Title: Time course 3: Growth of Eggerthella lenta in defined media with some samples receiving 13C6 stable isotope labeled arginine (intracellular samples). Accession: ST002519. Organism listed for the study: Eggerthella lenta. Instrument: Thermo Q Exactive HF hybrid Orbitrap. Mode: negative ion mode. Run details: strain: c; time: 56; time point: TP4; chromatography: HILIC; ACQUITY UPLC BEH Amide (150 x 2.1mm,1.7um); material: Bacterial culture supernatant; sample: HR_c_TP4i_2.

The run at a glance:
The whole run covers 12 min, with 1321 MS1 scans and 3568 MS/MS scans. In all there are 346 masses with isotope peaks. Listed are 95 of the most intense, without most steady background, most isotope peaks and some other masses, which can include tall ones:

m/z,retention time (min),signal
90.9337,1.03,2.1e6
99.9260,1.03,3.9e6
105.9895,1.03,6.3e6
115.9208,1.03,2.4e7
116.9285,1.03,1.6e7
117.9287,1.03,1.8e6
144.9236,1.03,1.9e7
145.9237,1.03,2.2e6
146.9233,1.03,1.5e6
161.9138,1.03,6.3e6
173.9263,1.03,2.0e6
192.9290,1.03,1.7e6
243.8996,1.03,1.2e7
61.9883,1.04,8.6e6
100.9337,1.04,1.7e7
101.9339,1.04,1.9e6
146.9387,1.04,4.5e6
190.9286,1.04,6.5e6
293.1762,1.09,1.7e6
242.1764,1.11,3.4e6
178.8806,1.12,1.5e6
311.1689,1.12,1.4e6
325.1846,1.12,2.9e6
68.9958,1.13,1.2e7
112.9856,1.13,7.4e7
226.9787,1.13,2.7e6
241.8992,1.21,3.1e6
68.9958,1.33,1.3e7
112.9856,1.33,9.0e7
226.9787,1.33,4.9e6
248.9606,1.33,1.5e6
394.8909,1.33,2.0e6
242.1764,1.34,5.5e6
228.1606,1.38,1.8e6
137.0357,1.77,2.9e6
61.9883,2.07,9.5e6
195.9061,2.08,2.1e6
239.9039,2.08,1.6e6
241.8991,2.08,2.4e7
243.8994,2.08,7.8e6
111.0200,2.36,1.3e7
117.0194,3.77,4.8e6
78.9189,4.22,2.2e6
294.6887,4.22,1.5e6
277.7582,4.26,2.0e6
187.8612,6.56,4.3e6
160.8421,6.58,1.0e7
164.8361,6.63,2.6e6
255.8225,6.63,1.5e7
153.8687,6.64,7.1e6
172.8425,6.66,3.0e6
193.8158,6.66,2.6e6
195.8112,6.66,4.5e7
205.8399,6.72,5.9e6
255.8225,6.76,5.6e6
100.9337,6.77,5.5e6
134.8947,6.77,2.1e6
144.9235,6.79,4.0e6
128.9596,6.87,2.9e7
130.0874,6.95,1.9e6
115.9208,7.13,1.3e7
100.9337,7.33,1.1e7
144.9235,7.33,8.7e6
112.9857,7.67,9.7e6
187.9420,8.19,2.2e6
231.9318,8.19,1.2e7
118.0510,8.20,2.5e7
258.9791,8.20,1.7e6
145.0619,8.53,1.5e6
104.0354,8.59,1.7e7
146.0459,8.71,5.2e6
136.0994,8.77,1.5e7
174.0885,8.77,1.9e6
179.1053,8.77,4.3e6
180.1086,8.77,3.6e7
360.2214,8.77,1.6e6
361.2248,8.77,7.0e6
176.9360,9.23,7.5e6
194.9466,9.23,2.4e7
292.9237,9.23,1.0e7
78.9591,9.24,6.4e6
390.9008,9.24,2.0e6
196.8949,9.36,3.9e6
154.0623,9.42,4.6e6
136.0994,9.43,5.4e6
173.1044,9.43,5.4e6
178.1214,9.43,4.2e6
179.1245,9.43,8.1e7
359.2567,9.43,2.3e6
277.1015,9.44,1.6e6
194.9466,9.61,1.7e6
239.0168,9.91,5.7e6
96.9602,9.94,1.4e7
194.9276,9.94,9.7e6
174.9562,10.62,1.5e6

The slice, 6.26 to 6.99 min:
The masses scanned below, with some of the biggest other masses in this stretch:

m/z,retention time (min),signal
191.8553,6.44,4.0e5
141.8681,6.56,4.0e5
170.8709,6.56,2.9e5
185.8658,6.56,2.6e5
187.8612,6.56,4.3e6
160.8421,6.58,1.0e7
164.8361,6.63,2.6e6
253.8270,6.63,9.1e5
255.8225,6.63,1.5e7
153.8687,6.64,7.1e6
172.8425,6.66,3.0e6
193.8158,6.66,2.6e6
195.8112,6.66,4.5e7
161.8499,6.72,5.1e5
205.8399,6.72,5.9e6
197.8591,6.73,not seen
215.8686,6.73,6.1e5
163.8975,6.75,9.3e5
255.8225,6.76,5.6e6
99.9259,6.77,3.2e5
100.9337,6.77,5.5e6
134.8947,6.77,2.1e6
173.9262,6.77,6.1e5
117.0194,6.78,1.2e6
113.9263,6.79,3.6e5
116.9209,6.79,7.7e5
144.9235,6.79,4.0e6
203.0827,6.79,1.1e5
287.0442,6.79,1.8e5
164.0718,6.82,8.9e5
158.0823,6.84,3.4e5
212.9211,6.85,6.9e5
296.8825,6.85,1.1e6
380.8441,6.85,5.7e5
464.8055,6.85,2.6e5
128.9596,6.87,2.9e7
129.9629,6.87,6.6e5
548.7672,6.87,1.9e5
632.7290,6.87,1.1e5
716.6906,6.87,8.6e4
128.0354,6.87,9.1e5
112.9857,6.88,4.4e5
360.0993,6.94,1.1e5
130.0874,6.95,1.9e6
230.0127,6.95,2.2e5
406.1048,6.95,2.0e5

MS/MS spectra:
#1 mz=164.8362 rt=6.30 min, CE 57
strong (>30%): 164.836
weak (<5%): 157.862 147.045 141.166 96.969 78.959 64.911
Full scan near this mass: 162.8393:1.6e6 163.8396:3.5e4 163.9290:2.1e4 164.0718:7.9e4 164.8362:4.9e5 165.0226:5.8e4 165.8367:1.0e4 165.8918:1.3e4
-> Reads as inorganic or metal-containing ion.

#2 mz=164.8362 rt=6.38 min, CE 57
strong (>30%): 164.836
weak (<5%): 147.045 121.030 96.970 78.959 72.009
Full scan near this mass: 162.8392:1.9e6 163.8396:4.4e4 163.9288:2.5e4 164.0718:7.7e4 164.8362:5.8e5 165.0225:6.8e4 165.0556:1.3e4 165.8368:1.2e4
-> Reads as inorganic or metal-containing ion. A better scan would help confirm this.

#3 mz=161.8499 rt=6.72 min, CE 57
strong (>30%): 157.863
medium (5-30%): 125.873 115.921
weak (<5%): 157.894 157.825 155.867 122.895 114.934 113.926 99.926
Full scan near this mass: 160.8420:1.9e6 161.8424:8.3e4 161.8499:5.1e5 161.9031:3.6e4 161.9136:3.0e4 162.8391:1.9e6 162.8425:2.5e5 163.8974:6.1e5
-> Reads as inorganic or metal-containing ion.

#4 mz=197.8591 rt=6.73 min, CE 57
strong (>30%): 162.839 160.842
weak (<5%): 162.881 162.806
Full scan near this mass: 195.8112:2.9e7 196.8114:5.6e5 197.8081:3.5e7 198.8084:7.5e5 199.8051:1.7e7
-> Reads as inorganic or metal-containing ion. A better scan would help confirm this. The spectrum may be mixed.

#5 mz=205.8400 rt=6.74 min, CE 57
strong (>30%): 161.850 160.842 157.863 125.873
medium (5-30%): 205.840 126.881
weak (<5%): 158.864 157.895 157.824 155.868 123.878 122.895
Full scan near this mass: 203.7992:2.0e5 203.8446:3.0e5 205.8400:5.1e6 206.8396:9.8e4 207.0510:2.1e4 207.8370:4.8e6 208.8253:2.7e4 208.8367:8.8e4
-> Reads as inorganic or metal-containing ion.

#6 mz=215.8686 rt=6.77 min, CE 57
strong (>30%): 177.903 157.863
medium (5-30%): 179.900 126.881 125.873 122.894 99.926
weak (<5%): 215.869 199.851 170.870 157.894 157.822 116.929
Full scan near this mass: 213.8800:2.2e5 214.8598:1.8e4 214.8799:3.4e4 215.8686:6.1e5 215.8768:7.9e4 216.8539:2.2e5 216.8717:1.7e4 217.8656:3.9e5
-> Reads as inorganic or metal-containing ion.

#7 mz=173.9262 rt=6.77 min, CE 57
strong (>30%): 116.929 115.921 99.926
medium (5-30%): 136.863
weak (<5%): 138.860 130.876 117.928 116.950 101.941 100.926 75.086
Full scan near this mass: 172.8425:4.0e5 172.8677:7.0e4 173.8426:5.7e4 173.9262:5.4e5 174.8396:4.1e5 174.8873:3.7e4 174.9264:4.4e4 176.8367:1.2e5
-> Reads as metal adduct ion.

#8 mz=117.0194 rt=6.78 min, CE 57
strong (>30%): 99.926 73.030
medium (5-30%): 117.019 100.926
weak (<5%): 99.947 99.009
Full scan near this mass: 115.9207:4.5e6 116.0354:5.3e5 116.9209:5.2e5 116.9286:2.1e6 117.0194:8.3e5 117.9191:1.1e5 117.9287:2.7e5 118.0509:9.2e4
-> [M-H]- of C4H6O4, probably Succinic acid, O=C(O)CCC(=O)O. The spectrum may be mixed.

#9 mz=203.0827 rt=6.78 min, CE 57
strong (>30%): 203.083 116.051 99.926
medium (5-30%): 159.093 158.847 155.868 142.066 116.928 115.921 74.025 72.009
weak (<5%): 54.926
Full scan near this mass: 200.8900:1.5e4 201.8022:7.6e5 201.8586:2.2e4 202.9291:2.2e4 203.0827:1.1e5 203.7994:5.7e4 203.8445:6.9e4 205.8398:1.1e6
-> [M-H]- of C11H12N2O2, probably Tryptophan, NC(Cc1c[nH]c2ccccc12)C(=O)O.
Candidates for C11H12N2O2 [M-H]-, with the chance of each: Tryptophan, NC(Cc1c[nH]c2ccccc12)C(=O)O 0.78; something else 0.22
Peak formulas, by exact mass: 72.009 = C2H2NO2-; 74.025 = C2H4NO2- glycinate; 116.051 = C8H6N- loss of C3H5NO2; 142.066 = C10H8N- loss of CH3NO2; 159.093 = C10H11N2- loss of CO2; 203.083 = C11H11N2O2- (precursor)

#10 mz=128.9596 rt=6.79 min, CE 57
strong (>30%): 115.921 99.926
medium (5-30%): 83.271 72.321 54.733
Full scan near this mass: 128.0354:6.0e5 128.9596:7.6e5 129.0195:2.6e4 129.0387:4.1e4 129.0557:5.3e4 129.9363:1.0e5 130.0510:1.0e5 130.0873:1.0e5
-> Reads as inorganic or metal-containing ion.

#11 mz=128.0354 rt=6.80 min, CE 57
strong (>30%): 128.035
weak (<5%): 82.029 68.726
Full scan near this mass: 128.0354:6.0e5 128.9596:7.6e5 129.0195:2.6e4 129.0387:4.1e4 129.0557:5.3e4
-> Ion formula C5H6NO3-; adduct and structure open. A better scan would help confirm this.
Peak formulas, by exact mass: 82.029 = C4H4NO- loss of CH2O2; 128.035 = C5H6NO3- (precursor)

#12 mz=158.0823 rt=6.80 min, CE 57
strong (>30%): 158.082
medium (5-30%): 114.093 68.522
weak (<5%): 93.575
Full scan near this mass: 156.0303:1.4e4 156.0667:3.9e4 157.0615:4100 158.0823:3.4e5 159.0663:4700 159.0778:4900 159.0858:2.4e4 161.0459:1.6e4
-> C7H12NO3-; most likely C7H13NO3 as [M-H]-. No structure assigned. Likely class: Carboxylic acids and derivatives. A better scan would help confirm this.
Candidates for C7H13NO3 [M-H]-, with the chance of each: 2-methylbutyrylglycine, CCC(C)C(=O)NCC(=O)O 0.39; Isovalerylglycine, CC(C)CC(=O)NCC(=O)O 0.05; Gly-C5:0, CCCCC(=O)NCC(=O)O 0.03; something else 0.53
Peak formulas, by exact mass: 114.093 = C6H12NO- loss of CO2; 158.082 = C7H12NO3- (precursor)

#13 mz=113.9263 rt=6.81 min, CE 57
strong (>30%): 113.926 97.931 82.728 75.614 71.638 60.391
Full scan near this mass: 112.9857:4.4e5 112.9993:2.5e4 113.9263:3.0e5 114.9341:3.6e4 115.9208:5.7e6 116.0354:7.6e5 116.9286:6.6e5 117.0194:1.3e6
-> Reads as inorganic or metal-containing ion. A better scan would help confirm this.

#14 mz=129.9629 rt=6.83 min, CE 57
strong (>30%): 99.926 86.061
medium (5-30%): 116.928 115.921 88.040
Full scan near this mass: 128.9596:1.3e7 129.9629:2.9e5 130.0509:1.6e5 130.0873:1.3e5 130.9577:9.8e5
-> Reads as inorganic or metal-containing ion. The spectrum may be mixed.

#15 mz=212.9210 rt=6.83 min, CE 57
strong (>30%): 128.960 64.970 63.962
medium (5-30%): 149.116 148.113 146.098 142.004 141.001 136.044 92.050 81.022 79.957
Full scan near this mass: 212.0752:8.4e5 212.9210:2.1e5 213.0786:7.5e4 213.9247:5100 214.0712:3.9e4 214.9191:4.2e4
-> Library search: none. Formula: undetermined.

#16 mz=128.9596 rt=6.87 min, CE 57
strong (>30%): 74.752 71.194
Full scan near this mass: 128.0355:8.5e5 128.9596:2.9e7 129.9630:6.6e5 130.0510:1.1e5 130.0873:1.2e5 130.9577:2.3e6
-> Reads as inorganic or metal-containing ion. A better scan would help confirm this.

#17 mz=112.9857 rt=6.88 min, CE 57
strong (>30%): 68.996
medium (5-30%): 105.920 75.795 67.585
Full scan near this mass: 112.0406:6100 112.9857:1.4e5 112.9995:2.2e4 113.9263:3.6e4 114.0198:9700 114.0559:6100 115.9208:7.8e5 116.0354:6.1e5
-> Tentatively Trifluoroacetic acid, O=C(O)C(F)(F)F (C2HF3O2, [M-H]-).
Candidates for C2HF3O2 [M-H]-, with the chance of each: Trifluoroacetic acid, O=C(O)C(F)(F)F 0.51; 2,2-difluoro-2-hydroxyacetyl fluoride, O=C(F)C(O)(F)F 0.06; 3,3,4-trifluorodioxetane, FC1OOC1(F)F 0.03; something else 0.40
Peak formulas, by exact mass: 68.996 = CF3- loss of CO2

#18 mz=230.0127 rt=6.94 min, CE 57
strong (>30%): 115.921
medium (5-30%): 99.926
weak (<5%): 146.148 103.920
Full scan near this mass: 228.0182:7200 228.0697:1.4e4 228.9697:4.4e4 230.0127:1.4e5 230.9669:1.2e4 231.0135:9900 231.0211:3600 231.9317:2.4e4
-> Reads as inorganic or metal-containing ion.

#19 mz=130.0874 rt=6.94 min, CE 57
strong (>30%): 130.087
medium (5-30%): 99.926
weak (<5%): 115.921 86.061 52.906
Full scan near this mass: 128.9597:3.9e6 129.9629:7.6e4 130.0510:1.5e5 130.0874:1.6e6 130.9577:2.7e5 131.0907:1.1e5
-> C6H12NO2-; most likely C6H13NO2 as [M-H]-. No structure assigned.

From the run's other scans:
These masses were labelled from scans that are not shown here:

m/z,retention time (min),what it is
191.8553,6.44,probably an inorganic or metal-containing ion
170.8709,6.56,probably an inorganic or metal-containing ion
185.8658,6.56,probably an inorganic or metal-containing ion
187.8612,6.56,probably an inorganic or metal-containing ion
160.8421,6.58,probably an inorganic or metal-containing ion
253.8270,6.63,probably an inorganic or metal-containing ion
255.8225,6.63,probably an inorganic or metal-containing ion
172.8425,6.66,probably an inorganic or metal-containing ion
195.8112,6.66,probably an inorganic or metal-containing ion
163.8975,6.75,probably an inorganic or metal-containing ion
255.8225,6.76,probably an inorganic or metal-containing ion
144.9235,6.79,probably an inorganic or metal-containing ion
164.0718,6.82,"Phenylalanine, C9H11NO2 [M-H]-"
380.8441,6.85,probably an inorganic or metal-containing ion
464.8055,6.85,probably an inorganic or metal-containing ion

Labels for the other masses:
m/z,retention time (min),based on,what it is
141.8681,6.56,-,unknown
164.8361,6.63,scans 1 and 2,probably an inorganic or metal-containing ion
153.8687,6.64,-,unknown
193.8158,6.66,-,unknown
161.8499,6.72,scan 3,probably an inorganic or metal-containing ion
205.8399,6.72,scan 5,probably an inorganic or metal-containing ion
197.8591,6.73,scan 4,"probably an inorganic or metal-containing ion (not in the survey scan, so doubtful)"
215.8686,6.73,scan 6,probably an inorganic or metal-containing ion
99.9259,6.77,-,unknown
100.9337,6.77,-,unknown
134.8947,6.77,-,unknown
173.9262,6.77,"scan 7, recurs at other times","probably a metal adduct ion (perhaps background, or a peak's tail)"
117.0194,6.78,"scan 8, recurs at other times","likely Succinic acid, C4H6O4 [M-H]- (the spectrum may be mixed) (perhaps background, or a peak's tail)"
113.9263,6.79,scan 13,probably an inorganic or metal-containing ion
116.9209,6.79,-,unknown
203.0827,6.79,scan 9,"likely Tryptophan, C11H12N2O2 [M-H]-"
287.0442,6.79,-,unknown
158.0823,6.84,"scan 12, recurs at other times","probably C7H13NO3 [M-H]- (perhaps background, or a peak's tail)"
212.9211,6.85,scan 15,unknown
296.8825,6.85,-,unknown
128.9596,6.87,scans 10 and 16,probably an inorganic or metal-containing ion
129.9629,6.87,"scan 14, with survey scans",probably an isotope peak of 128.9596
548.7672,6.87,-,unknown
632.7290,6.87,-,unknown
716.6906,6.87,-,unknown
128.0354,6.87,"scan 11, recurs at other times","probably C5H6NO3- (perhaps background, or a peak's tail)"
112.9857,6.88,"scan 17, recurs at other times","tentatively Trifluoroacetic acid, C2HF3O2 [M-H]-, usually a lab contaminant (perhaps background, or a peak's tail)"
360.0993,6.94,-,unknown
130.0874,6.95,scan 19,probably C6H13NO2 [M-H]-
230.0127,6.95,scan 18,probably an inorganic or metal-containing ion
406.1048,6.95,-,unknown